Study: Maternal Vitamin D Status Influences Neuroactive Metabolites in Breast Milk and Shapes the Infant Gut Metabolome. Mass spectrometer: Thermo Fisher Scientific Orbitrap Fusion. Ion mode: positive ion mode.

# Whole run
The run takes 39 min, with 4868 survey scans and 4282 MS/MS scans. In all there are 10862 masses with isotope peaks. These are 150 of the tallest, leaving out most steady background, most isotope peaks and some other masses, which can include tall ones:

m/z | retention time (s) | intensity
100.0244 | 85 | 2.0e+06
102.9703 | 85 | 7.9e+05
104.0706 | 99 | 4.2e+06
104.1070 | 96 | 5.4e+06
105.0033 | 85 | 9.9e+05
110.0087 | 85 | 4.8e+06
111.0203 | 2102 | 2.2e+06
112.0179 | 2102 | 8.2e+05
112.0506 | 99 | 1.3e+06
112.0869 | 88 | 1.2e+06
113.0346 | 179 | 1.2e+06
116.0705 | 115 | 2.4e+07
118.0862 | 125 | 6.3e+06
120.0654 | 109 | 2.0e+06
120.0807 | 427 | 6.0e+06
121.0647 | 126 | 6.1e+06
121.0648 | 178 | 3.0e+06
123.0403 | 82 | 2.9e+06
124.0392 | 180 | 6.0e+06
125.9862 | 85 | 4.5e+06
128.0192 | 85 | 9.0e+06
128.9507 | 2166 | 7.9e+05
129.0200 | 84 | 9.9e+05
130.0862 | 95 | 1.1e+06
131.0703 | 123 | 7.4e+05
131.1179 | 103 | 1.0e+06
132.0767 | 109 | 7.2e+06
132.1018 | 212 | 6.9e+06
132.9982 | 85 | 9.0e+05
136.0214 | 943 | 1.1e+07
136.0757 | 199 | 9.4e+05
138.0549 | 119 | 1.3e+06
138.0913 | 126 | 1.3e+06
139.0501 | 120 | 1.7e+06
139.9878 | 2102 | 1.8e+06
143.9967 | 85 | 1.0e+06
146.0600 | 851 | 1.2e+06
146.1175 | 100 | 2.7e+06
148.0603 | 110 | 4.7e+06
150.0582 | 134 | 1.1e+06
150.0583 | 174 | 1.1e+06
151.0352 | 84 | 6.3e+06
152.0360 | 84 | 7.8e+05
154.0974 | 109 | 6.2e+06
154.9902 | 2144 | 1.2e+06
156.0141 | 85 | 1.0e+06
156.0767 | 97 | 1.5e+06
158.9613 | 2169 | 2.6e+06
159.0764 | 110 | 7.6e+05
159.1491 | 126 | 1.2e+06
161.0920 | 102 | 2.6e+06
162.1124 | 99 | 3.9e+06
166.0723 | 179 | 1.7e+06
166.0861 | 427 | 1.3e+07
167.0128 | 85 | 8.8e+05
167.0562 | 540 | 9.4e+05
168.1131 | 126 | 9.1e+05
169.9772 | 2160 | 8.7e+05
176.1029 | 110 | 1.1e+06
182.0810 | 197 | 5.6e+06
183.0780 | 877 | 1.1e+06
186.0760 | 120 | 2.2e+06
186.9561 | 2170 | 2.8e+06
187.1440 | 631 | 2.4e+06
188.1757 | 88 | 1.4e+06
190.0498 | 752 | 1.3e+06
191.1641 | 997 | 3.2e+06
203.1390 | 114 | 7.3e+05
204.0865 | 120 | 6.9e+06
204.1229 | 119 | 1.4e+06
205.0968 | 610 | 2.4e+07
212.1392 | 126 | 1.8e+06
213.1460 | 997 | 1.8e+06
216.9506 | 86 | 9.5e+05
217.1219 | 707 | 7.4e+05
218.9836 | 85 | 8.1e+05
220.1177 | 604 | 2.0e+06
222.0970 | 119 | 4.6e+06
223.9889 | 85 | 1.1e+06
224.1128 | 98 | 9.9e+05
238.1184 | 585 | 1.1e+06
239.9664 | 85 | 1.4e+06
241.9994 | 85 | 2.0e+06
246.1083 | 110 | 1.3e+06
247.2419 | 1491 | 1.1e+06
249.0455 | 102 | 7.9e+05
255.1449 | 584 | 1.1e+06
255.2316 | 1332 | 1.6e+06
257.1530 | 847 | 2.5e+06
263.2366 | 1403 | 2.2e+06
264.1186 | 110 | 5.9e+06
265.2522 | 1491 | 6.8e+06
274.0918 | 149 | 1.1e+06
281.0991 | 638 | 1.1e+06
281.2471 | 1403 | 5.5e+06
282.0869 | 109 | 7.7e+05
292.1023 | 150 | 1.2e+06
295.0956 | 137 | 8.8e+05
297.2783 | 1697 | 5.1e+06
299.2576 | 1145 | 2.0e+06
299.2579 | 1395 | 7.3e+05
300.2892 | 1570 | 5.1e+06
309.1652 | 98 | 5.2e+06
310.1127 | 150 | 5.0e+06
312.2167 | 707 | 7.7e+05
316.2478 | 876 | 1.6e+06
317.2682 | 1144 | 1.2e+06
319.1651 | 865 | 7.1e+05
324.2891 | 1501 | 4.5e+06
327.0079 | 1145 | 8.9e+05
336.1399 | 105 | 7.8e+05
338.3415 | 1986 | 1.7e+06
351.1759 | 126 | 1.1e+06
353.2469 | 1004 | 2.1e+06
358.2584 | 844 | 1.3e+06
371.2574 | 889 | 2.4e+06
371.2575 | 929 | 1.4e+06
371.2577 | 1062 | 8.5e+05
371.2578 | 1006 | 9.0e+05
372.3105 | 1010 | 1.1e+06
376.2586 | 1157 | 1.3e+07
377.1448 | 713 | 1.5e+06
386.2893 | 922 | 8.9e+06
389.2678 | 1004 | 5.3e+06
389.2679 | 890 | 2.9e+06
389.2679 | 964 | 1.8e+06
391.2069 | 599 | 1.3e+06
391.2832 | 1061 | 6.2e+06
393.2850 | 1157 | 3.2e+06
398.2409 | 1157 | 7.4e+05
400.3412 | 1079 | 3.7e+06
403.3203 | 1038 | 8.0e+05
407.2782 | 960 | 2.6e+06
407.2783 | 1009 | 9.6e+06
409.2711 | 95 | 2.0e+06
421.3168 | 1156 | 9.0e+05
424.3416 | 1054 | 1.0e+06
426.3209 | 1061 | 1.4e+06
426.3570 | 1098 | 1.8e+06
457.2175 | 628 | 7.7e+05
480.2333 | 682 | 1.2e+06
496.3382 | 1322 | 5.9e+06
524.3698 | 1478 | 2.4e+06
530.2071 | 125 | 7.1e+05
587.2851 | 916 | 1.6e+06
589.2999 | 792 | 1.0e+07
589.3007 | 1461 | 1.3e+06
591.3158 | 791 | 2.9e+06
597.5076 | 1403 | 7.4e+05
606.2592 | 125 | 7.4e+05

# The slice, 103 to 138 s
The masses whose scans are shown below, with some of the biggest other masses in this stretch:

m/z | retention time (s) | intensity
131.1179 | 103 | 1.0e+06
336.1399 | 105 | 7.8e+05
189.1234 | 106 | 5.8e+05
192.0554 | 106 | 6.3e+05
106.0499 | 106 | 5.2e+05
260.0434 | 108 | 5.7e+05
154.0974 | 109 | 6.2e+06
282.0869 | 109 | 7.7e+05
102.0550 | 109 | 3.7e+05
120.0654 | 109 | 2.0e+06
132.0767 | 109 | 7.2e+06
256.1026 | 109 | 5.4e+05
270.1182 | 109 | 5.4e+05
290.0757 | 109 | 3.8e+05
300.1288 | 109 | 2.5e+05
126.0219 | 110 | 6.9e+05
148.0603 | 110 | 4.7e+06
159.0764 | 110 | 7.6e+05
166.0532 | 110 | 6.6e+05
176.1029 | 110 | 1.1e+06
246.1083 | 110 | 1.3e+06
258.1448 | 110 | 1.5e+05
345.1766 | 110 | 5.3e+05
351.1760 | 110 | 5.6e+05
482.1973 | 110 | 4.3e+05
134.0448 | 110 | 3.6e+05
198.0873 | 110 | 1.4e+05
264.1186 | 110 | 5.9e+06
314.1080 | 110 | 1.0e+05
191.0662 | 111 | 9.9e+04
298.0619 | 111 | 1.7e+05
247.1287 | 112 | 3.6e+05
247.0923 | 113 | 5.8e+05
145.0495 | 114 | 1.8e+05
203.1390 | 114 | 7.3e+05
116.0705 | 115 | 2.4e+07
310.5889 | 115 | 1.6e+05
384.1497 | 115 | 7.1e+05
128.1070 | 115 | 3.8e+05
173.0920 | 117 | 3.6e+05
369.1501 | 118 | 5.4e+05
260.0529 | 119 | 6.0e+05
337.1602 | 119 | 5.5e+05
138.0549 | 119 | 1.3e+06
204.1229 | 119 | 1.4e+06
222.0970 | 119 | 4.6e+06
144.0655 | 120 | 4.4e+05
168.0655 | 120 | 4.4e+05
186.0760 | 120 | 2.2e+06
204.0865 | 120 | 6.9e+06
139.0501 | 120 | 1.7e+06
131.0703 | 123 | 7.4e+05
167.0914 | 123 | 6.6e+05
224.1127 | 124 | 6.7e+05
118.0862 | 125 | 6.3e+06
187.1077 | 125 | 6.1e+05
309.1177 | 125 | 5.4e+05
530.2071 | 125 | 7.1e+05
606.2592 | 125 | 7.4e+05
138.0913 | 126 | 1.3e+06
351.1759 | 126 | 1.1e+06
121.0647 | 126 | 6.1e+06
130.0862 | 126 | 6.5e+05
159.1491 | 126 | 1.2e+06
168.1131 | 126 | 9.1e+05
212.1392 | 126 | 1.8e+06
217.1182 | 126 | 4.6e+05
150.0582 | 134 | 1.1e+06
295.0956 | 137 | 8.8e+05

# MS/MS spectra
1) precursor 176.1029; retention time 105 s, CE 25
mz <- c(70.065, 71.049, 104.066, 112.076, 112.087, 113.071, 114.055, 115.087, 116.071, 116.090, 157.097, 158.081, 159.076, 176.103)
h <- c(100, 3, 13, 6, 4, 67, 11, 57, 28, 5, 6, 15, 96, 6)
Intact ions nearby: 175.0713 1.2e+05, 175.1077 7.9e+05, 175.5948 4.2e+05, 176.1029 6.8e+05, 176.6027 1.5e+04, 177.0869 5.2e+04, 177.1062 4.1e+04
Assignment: Citrulline, C6H13N3O3, [M+H]+, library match (level 2). SMILES N=C(O)NCCCC(N)C(=O)O.
Peak assignments: 70.065 C4H8N+; 113.071 C5H9N2O+ (CH5NO2 lost); 114.055 C5H8NO2+ (CH6N2O lost); 115.087 C5H11N2O+ (CH3NO2 lost); 116.071 C5H10NO2+ (CH4N2O lost); 159.076 C6H11N2O3+ (NH3 lost); 176.103 C6H14N3O3+ precursor

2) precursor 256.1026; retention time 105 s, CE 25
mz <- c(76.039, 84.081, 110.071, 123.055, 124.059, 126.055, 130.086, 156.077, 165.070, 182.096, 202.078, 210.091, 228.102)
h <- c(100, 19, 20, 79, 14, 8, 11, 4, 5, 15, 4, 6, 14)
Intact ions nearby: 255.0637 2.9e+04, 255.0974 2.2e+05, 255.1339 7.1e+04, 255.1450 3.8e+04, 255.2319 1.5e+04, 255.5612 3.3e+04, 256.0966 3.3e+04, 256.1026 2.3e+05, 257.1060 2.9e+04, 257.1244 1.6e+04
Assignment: Mass differences fit C6H12O6 to 76.039. Small ions: 123.055 C6H7N2O+, 110.071 C5H8N3+, 76.039 C2H6NO2+. Formula: undetermined. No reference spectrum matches.

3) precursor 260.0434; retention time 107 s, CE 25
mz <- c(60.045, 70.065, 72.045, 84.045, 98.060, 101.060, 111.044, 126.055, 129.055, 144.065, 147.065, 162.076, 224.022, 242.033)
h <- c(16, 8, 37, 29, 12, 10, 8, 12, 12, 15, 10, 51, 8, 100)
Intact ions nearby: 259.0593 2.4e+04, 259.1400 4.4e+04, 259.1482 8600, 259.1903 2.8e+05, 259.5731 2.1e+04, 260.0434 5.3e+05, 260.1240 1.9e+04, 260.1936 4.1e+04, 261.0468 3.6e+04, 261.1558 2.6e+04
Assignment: Ion C6H14NO8S+, likely [M+H]+ of C6H13NO8S; structure open. Estimated probability 0.96.
Peak assignments: 60.045 C2H6NO+; 70.065 C4H8N+; 72.045 C3H6NO+; 84.045 C4H6NO+; 98.060 C5H8NO+; 101.060 C5H9O2+; 111.044 C6H7O2+; 126.055 C6H8NO2+; 129.055 C6H9O3+; 162.076 C6H12NO4+ (H2O4S lost); 224.022 C6H10NO6S+ (2 H2O lost); 242.033 C6H12NO7S+ (H2O lost)

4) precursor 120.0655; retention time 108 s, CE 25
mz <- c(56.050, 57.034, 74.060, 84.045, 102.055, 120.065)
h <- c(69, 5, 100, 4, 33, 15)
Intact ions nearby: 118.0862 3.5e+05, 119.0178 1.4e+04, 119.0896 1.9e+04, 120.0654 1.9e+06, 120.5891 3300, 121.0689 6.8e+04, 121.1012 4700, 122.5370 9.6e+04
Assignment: Ion formula C4H10NO3+; adduct and structure open. Estimated probability 1.00.
Peak assignments: 56.050 C3H6N+ (CH2O2 + H2O lost); 57.034 C3H5O+ (CH5NO2 lost); 74.060 C3H8NO+ (CH2O2 lost); 102.055 C4H8NO2+ (H2O lost); 120.065 C4H10NO3+ precursor

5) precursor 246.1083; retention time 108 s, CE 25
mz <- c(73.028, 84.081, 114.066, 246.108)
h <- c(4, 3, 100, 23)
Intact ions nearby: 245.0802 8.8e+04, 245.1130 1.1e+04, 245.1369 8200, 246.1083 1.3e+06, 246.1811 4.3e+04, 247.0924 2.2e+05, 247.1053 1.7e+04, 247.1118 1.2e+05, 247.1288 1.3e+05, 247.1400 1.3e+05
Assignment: Ion C9H16N3O5+, likely [M+H]+ of C9H15N3O5; structure open. This scan alone may not settle the call. Estimated probability 0.82.
Peak assignments: 73.028 C3H5O2+; 114.066 C4H8N3O+; 246.108 C9H16N3O5+ precursor

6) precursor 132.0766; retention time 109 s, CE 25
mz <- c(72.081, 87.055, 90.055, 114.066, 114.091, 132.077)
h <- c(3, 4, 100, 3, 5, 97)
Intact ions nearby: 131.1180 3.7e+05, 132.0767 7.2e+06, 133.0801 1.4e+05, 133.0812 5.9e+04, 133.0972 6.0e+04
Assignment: Ion formula C4H10N3O2+; adduct and structure open. May be an in-source fragment. Estimated probability 1.00.
Peak assignments: 87.055 C3H7N2O+ (CH3NO lost); 90.055 C3H8NO2+ (CH2N2 lost); 132.077 C4H10N3O2+ precursor

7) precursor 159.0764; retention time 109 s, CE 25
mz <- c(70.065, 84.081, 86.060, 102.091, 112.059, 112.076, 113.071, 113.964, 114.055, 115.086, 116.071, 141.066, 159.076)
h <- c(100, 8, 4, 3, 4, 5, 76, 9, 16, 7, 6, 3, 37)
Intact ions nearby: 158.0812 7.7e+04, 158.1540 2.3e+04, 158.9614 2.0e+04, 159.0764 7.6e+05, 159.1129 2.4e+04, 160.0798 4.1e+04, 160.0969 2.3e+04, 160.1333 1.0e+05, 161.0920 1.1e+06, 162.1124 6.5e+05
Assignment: Elutes with scan 1, and together they fit one molecule, C6H13N3O3, as [M+H]+ there and [M+H-NH3]+ here. That would make the ion C6H11N2O3+.
Peak assignments: 70.065 C4H8N+ (C2H3NO3 lost); 84.081 C5H10N+ (CHNO3 lost); 113.071 C5H9N2O+ (CH2O2 lost); 114.055 C5H8NO2+ (CH3NO lost); 115.086 C5H11N2O+ (CO2 lost); 116.071 C5H10NO2+ (HNCO lost); 159.076 C6H11N2O3+ precursor

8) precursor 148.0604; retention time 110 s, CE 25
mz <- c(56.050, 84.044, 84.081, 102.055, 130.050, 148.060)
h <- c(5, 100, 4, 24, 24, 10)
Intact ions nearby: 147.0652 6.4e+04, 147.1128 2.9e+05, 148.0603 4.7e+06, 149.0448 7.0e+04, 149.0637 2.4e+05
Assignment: Neutral formula C5H9NO4 ([M+H]+); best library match glutamic acid, SMILES NC(CCC(=O)O)C(=O)O.
Peak assignments: 56.050 C3H6N+ (C2H4O4 lost); 84.044 C4H6NO+ (CH2O2 + H2O lost); 102.055 C4H8NO2+ (CH2O2 lost); 130.050 C5H8NO3+ (H2O lost); 148.060 C5H10NO4+ precursor

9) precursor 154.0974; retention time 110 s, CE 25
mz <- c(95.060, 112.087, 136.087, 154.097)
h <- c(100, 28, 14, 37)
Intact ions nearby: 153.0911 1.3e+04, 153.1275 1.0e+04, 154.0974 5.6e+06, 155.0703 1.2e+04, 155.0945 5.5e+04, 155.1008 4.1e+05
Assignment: [M+H]+, C7H11N3O, [nH]1cncc1CCN=C(C)O, N-Acetylhistamine [level 2].
Peak assignments: 95.060 C5H7N2+ (C2H5NO lost); 112.087 C5H10N3+ (C2H2O lost); 136.087 C7H10N3+ (H2O lost); 154.097 C7H12N3O+ precursor

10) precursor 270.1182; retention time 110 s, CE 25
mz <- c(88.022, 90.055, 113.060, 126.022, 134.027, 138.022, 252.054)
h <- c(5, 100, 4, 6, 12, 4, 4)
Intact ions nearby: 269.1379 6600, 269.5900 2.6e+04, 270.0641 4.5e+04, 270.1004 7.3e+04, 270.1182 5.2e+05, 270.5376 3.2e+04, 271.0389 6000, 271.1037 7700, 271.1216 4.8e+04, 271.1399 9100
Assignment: Mass differences fit C6H12O6 to 90.055. Small ions: 90.055 C3H8NO2+. Ranked ion formulas (unconfirmed): C9H20NO8+, score 0.62. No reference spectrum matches.

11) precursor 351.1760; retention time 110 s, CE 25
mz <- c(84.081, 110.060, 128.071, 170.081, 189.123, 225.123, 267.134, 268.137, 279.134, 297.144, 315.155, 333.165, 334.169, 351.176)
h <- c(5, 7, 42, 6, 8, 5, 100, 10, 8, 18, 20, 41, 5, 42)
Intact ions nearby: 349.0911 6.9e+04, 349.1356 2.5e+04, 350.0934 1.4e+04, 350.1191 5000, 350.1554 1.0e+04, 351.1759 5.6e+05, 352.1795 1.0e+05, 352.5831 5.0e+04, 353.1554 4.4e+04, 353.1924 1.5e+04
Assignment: Ion C14H27N2O8+, likely [M+H]+ of C14H26N2O8; structure open. Estimated probability 0.98.
Peak assignments: 84.081 C5H10N+; 110.060 C6H8NO+; 128.071 C6H10NO2+; 170.081 C8H12NO3+; 189.123 C8H17N2O3+; 225.123 C11H17N2O3+; 267.134 C13H19N2O4+; 279.134 C14H19N2O4+; 297.144 C14H21N2O5+ (3 H2O lost); 315.155 C14H23N2O6+ (2 H2O lost); 333.165 C14H25N2O7+ (H2O lost); 351.176 C14H27N2O8+ precursor

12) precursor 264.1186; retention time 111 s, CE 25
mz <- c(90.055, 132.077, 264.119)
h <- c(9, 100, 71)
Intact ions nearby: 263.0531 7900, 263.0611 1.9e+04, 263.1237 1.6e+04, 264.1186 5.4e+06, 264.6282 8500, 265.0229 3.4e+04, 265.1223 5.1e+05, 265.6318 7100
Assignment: Tentatively Creatine riboside, CN(CC(=O)O)C(N)=NC1OC(CO)C(O)C1O (C9H17N3O6, [M+H]+). Estimated probability 0.70. Class: Carboxylic acids and derivatives.
Ranked candidates for C9H17N3O6 [M+H]+: Creatine riboside, CN(CC(=O)O)C(N)=NC1OC(CO)C(O)C1O 70%; something else 30%
Peak assignments: 90.055 C3H8NO2+; 132.077 C4H10N3O2+; 264.119 C9H18N3O6+ precursor

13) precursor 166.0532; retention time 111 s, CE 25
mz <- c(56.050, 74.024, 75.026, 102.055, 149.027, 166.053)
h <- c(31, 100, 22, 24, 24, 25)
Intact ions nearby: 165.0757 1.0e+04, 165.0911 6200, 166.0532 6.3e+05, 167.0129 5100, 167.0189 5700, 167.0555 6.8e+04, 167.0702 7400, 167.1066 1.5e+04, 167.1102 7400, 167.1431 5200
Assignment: C5H11NO3S, seen as [M+H]+. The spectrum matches Methionine sulfoxide, C[S+]([O-])CCC(N)C(=O)O (MSI level 2).
Peak assignments: 56.050 C3H6N+; 74.024 C2H4NO2+ (C3H8OS lost); 102.055 C4H8NO2+ (CH4OS lost); 149.027 C5H9O3S+ (NH3 lost); 166.053 C5H12NO3S+ precursor

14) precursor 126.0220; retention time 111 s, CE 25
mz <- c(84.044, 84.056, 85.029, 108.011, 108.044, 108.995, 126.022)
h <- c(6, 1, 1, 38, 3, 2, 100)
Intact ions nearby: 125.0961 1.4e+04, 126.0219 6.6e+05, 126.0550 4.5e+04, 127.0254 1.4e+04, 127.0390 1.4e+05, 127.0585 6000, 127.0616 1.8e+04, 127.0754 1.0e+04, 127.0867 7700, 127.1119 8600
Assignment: C2H7NO3S, seen as [M+H]+; assigned to Taurine, NCCS(=O)(=O)O. Estimated probability 0.96. Class: Organic sulfonic acids and derivatives.
Ranked candidates for C2H7NO3S [M+H]+: Taurine, NCCS(=O)(=O)O 96%; something else 4%
Peak assignments: 108.011 C2H6NO2S+ (H2O lost); 108.995 C2H5O3S+ (NH3 lost); 126.022 C2H8NO3S+ precursor

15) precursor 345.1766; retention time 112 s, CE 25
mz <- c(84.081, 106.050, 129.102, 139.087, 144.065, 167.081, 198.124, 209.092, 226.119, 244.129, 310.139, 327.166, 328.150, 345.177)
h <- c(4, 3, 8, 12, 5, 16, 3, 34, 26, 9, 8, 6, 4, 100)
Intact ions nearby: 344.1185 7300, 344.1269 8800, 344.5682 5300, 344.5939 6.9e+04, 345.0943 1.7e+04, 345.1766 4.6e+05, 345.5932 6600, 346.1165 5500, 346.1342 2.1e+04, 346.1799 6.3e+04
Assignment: Ion formula C14H25N4O6+; adduct and structure open. Estimated probability 0.91.
Peak assignments: 84.081 C5H10N+; 106.050 C3H8NO3+; 129.102 C6H13N2O+; 139.087 C7H11N2O+; 144.065 C6H10NO3+; 167.081 C8H11N2O2+; 198.124 C9H16N3O2+; 209.092 C10H13N2O3+; 226.119 C10H16N3O3+; 244.129 C10H18N3O4+; 310.139 C14H20N3O5+ (H2O + NH3 lost); 327.166 C14H23N4O5+ (H2O lost); 328.150 C14H22N3O6+ (NH3 lost); 345.177 C14H25N4O6+ precursor

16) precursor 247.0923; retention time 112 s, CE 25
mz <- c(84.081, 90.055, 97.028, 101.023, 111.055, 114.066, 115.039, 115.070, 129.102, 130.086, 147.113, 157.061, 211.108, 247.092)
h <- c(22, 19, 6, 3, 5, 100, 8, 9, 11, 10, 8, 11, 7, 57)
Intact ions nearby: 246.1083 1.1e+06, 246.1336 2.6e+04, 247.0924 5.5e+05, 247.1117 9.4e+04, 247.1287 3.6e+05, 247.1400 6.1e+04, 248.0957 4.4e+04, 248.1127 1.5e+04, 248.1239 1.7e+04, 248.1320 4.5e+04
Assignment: Tentative composition C9H15N2O6+. Another ion of the same compound would help confirm this.

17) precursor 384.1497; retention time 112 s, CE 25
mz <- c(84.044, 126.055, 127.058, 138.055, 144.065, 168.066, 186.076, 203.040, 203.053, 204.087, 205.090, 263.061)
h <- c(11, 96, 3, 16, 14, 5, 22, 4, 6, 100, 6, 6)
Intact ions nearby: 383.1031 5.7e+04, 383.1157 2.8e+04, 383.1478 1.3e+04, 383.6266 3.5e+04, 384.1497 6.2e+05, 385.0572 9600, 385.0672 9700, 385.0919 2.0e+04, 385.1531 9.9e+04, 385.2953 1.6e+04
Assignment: C14H25NO11, seen as [M+H]+. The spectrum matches Gal.beta.1-4GlcNAc, CC(=O)NC1C(O)OC(CO)C(OC2OC(CO)C(O)C(O)C2O)C1O (MSI level 2). The isomer Glycan Lacto-N-biose (CC(=O)NC1C(O)OC(CO)C(O)C1OC1OC(CO)C(O)C(O)C1O) fits about as well.
Peak assignments: 126.055 C6H8NO2+; 138.055 C7H8NO2+; 144.065 C6H10NO3+; 168.066 C8H10NO3+; 186.076 C8H12NO4+; 204.087 C8H14NO5+

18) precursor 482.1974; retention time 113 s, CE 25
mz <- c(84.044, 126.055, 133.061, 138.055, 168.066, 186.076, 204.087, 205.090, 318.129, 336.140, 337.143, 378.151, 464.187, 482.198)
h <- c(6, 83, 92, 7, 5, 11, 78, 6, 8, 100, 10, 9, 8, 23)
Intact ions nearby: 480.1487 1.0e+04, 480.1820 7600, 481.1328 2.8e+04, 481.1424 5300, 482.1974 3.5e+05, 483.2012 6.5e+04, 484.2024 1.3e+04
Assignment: Ion C18H32N3O12+, likely [M+H]+ of C18H31N3O12; structure open. Estimated probability 0.97.
Ranked candidates for C18H31N3O12 [M+H]+: CC(=O)NC1C(NC(=O)CC(N)C(=O)O)OC(COC2OC(C)C(O)C(O)C2O)C(O)C1O 33%; CC(=O)NC1C(O)C(O)C(CO)OC1N(C(CC(N)=O)C(=O)O)C1OC(C)C(O)C(O)C1O 3%; something else 64%
Peak assignments: 84.044 C4H6NO+; 126.055 C6H8NO2+; 133.061 C4H9N2O3+; 138.055 C7H8NO2+; 168.066 C8H10NO3+; 186.076 C8H12NO4+; 204.087 C8H14NO5+; 318.129 C12H20N3O7+; 336.140 C12H22N3O8+; 378.151 C14H24N3O9+; 464.187 C18H30N3O11+ (H2O lost); 482.198 C18H32N3O12+ precursor

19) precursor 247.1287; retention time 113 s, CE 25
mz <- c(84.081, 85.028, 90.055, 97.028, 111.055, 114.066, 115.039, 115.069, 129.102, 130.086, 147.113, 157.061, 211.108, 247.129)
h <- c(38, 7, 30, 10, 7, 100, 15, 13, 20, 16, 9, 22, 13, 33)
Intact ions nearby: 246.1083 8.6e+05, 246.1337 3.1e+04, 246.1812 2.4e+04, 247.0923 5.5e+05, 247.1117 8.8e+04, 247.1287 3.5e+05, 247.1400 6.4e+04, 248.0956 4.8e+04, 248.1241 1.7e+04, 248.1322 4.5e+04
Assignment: Tentative composition C10H19N2O5+. Estimated probability 0.68. Class: Carboxylic acids and derivatives. The spectrum may be mixed.
Ranked candidates for C10H18N2O5 [M+H]+: 6-amino-2-(3-carboxypropanoylamino)hexanoic acid, NCCCCC(NC(=O)CCC(=O)O)C(=O)O 40%; something else 60%
Peak assignments: 84.081 C5H10N+; 85.028 C4H5O2+; 90.055 C3H8NO2+; 97.028 C5H5O2+; 111.055 C5H7N2O+; 115.039 C5H7O3+; 129.102 C6H13N2O+; 130.086 C6H12NO2+; 147.113 C6H15N2O2+; 157.061 C6H9N2O3+ (C4H10O2 lost); 211.108 C10H15N2O3+ (2 H2O lost); 247.129 C10H19N2O5+ precursor

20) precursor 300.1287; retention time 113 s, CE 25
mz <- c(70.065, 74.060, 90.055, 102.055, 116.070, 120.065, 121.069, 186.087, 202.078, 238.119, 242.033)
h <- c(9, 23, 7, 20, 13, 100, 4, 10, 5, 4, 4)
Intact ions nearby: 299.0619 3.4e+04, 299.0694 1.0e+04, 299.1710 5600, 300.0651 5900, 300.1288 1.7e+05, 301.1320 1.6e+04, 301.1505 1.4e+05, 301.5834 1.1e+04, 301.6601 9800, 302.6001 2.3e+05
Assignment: Mass differences fit C6H12O6 to 120.065. Small ions: 120.065 C4H10NO3+, 116.070 C5H10NO2+, 102.055 C4H8NO2+, 90.055 C3H8NO2+, 74.060 C3H8NO+, 70.065 C4H8N+. Ranked ion formulas (unconfirmed): C10H22NO9+, score 0.76. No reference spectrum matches.

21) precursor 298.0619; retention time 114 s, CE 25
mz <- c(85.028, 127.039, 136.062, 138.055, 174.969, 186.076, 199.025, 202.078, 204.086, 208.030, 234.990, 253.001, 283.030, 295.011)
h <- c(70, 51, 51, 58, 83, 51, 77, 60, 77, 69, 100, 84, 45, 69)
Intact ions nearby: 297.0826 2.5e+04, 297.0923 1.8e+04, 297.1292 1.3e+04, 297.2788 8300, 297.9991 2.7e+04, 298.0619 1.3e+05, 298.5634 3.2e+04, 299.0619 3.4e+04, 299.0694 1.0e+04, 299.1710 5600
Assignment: Small ions: 136.062 C5H6N5+, 85.028 C4H5O2+. Formula: undetermined. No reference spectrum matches.

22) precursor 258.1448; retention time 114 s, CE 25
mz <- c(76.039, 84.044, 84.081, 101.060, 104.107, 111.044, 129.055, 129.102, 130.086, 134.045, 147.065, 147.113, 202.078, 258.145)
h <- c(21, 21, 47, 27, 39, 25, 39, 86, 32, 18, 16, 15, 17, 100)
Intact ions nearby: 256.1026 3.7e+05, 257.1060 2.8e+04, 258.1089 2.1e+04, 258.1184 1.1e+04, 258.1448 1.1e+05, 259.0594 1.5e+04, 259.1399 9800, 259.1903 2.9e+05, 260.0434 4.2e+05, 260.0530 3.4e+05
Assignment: Ion C11H20N3O4+, likely [M+H]+ of C11H19N3O4; structure open. Estimated probability 0.82. Class: Carboxylic acids and derivatives.
Ranked candidates for C11H19N3O4 [M+H]+: PyroGlu-Lys, NCCCCC(NC(=O)C1CCC(=O)N1)C(=O)O 25%; something else 75%
Peak assignments: 76.039 C2H6NO2+; 84.044 C4H6NO+; 84.081 C5H10N+; 101.060 C5H9O2+; 104.107 C5H14NO+; 111.044 C6H7O2+; 129.055 C6H9O3+; 129.102 C6H13N2O+; 130.086 C6H12NO2+; 134.045 C4H8NO4+; 147.065 C6H11O4+; 147.113 C6H15N2O2+; 258.145 C11H20N3O4+ precursor

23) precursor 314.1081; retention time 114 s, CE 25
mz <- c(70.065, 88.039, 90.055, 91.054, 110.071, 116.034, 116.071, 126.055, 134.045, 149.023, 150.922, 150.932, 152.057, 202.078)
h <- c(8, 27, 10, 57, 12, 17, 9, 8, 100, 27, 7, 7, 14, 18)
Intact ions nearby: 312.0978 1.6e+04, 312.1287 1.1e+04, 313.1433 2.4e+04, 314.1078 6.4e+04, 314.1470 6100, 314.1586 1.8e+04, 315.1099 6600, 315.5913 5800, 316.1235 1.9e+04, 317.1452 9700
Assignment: Mass differences fit C6H10O5 to 152.057, C6H12O6 to 134.045. Small ions: 116.071 C5H10NO2+, 116.034 C4H6NO3+, 110.071 C5H8N3+, 91.054 C7H7+, 90.055 C3H8NO2+, 88.039 C3H6NO2+, 70.065 C4H8N+. Formula: undetermined. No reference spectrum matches.

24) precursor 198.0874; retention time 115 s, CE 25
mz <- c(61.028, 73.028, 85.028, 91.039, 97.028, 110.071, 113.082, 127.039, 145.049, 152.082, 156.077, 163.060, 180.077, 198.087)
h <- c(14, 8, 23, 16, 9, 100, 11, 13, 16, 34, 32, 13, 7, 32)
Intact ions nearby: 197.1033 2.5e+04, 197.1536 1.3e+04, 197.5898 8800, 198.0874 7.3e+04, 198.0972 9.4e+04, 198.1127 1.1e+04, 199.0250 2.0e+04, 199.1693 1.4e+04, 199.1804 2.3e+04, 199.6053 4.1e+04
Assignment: Mass differences fit C2H2O to 156.077, CH2O2 to 152.082. Small ions: 156.077 C6H10N3O2+, 152.082 C7H10N3O+, 127.039 C6H7O3+, 110.071 C5H8N3+, 97.028 C5H5O2+, 91.039 C3H7O3+, 85.028 C4H5O2+, 73.028 C3H5O2+, 61.028 C2H5O2+. Formula: undetermined. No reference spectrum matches. The spectrum may be mixed.

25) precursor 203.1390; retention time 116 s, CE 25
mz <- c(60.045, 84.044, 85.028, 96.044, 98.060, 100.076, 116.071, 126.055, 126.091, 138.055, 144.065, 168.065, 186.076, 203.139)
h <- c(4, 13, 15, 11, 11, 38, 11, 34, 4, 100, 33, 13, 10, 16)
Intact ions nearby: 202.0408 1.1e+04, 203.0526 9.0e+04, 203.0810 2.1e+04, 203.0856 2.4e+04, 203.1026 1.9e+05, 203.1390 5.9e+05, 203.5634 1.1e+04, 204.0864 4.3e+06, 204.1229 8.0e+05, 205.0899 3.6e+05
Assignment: Tentative composition C9H19N2O3+. Estimated probability 0.59.
Ranked candidates for C9H19N2O3 [M]+: C[N+](C)(C)CC(=O)NCCCC(=O)O (in silico) 14%; something else 86%
Peak assignments: 60.045 C2H6NO+; 84.044 C4H6NO+; 85.028 C4H5O2+; 96.044 C5H6NO+; 98.060 C5H8NO+; 100.076 C5H10NO+; 116.071 C5H10NO2+ (C4H9NO lost); 126.055 C6H8NO2+; 126.091 C7H12NO+ (C2H7NO2 lost); 144.065 C6H10NO3+ (C3H9N lost); 203.139 C9H19N2O3+ precursor

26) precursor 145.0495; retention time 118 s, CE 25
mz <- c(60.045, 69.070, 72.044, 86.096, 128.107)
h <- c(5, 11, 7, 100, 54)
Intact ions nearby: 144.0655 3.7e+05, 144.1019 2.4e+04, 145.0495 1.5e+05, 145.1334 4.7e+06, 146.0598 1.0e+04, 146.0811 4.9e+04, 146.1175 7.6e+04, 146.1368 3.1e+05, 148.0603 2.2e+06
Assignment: Small ions: 72.044 C3H6NO+, 69.070 C5H9+. Formula: undetermined. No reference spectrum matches. The spectrum may be mixed.

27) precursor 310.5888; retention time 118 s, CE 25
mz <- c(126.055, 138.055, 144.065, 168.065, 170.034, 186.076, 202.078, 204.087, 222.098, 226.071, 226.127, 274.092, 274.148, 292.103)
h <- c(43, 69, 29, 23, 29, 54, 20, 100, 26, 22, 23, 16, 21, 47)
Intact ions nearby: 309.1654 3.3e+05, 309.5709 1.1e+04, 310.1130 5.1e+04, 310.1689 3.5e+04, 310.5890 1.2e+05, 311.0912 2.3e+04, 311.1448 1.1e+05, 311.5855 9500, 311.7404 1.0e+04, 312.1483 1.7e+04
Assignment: Formula: undetermined. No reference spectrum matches. The spectrum may be mixed.

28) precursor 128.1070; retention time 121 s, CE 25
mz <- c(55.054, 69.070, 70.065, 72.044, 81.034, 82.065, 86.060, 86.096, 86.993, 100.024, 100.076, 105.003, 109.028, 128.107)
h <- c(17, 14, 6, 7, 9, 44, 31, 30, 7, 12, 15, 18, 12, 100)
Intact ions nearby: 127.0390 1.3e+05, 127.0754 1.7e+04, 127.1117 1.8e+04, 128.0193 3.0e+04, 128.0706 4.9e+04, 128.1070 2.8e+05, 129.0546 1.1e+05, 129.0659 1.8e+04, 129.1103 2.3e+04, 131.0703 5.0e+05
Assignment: Ion formula C7H14NO+; adduct and structure open. Estimated probability 0.95.
Peak assignments: 55.054 C4H7+ (C3H7NO lost); 69.070 C5H9+ (C2H5NO lost); 70.065 C4H8N+ (C3H6O lost); 72.044 C3H6NO+ (C4H8 lost); 82.065 C5H8N+ (C2H6O lost); 86.060 C4H8NO+ (C3H6 lost); 86.096 C5H12N+ (C2H2O lost); 100.076 C5H10NO+ (C2H4 lost); 128.107 C7H14NO+ precursor

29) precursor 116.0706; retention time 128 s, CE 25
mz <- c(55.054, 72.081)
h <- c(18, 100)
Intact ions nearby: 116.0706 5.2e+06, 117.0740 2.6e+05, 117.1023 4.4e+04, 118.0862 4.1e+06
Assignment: Ion formula C5H10NO2+; adduct and structure open. Estimated probability 1.00.
Peak assignments: 55.054 C4H7+ (CH3NO2 lost); 72.081 C4H10N+ (CO2 lost)

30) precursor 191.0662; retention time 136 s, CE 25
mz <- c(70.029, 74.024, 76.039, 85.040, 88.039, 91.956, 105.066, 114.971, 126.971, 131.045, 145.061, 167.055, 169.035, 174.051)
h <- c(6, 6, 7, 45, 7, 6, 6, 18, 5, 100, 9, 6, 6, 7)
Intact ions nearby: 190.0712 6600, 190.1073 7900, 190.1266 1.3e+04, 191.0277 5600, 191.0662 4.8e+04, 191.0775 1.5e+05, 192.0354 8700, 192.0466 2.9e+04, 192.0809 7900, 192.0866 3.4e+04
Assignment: Ion C6H11N2O5+, likely [M+H]+ of C6H10N2O5; structure open. Estimated probability 0.78. Class: Carboxylic acids and derivatives. The spectrum may be mixed.
Peak assignments: 70.029 C3H4NO+; 74.024 C2H4NO2+; 76.039 C2H6NO2+; 85.040 C3H5N2O+; 88.039 C3H6NO2+; 105.066 C3H9N2O2+ (C3H2O3 lost); 131.045 C4H7N2O3+ (C2H4O2 lost); 145.061 C5H9N2O3+ (CH2O2 lost)

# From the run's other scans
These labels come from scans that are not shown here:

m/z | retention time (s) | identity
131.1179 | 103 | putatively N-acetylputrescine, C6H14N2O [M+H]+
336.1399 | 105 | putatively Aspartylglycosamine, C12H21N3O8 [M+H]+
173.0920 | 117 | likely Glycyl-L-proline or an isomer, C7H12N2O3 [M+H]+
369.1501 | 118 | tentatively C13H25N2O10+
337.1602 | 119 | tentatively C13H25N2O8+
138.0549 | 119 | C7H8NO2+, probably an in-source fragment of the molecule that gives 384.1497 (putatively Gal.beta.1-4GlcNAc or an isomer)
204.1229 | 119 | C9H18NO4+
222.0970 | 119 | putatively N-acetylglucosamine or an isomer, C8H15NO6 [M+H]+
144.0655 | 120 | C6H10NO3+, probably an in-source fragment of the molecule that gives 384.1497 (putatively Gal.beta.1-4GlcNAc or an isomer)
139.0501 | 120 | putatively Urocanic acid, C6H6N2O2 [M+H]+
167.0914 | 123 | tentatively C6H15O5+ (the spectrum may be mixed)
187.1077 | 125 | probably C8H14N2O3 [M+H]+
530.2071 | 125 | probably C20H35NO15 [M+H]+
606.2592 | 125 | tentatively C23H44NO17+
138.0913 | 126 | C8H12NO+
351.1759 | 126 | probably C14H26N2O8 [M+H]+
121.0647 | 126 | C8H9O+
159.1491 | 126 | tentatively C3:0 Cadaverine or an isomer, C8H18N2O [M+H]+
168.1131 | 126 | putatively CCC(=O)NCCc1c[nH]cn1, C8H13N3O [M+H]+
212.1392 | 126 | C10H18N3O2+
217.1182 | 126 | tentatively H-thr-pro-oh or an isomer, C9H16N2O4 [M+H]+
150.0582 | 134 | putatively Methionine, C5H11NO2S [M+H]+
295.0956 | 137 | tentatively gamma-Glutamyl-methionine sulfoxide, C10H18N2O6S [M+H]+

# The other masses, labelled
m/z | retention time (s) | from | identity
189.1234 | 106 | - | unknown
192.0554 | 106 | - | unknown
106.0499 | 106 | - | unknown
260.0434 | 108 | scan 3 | probably C6H13NO8S [M+H]+
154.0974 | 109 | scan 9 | putatively N-Acetylhistamine, C7H11N3O [M+H]+
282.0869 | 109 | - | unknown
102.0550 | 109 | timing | probably an in-source fragment of the molecule that gives 148.0603 (putatively glutamic acid)
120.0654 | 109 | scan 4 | C4H10NO3+
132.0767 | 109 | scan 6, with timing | C4H10N3O2+, probably an in-source fragment of the molecule that gives 264.1186 (tentatively Creatine riboside)
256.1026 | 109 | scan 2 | unknown
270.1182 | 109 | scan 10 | unknown
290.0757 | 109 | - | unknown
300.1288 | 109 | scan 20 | unknown
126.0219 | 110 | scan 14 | Taurine, C2H7NO3S [M+H]+
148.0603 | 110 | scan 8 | putatively glutamic acid, C5H9NO4 [M+H]+
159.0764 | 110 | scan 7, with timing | probably [M+H-NH3]+ of the molecule that gives 176.1029 (putatively Citrulline)
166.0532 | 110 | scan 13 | putatively Methionine sulfoxide, C5H11NO3S [M+H]+
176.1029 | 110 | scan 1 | putatively Citrulline, C6H13N3O3 [M+H]+
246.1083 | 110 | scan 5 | probably C9H15N3O5 [M+H]+
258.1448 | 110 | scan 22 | probably C11H19N3O4 [M+H]+
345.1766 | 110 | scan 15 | C14H25N4O6+
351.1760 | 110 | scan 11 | probably C14H26N2O8 [M+H]+
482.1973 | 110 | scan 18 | probably C18H31N3O12 [M+H]+
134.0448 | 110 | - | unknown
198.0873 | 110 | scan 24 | unknown
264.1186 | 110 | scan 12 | tentatively Creatine riboside, C9H17N3O6 [M+H]+
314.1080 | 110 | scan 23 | unknown
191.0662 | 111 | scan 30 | probably C6H10N2O5 [M+H]+ (the spectrum may be mixed)
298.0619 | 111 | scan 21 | unknown
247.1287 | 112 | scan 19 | tentatively C10H19N2O5+ (the spectrum may be mixed)
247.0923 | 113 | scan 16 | tentatively C9H15N2O6+
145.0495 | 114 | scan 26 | unknown
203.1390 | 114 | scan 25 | tentatively C9H19N2O3+
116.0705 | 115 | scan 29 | C5H10NO2+
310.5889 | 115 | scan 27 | unknown
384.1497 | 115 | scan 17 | putatively Gal.beta.1-4GlcNAc or an isomer, C14H25NO11 [M+H]+
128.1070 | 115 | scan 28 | C7H14NO+
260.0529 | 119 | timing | probably [M+K]+ of the molecule that gives 222.0970 (putatively N-acetylglucosamine or an isomer)
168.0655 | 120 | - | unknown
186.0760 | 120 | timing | probably [M+H-2H2O]+ of the molecule that gives 222.0970 (putatively N-acetylglucosamine or an isomer)
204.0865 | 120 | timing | probably [M+H-H2O]+ of the molecule that gives 222.0970 (putatively N-acetylglucosamine or an isomer)
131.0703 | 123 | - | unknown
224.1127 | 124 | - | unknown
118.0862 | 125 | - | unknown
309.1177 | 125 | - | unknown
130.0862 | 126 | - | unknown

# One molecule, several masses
- At 110 s, 2 masses probably come from one molecule, putatively glutamic acid (C5H9NO4): 148.0603 [M+H]+ and 102.0550 fragment.
- At 110 s, 2 masses probably come from one molecule, putatively Citrulline (C6H13N3O3): 176.1029 [M+H]+ and 159.0764 [M+H-NH3]+.
- At 110 s, 2 masses probably come from one molecule, tentatively Creatine riboside (C9H17N3O6): 264.1186 [M+H]+ and 132.0767 fragment.
- At 115 s, 3 masses probably come from one molecule, putatively Gal.beta.1-4GlcNAc or an isomer (C14H25NO11): 384.1497 [M+H]+, 138.0549 fragment and 144.0655 fragment.
- At 119 s, 4 masses probably come from one molecule, putatively N-acetylglucosamine or an isomer (C8H15NO6): 222.0970 [M+H]+, 260.0529 [M+K]+, 204.0865 [M+H-H2O]+ and 186.0760 [M+H-2H2O]+.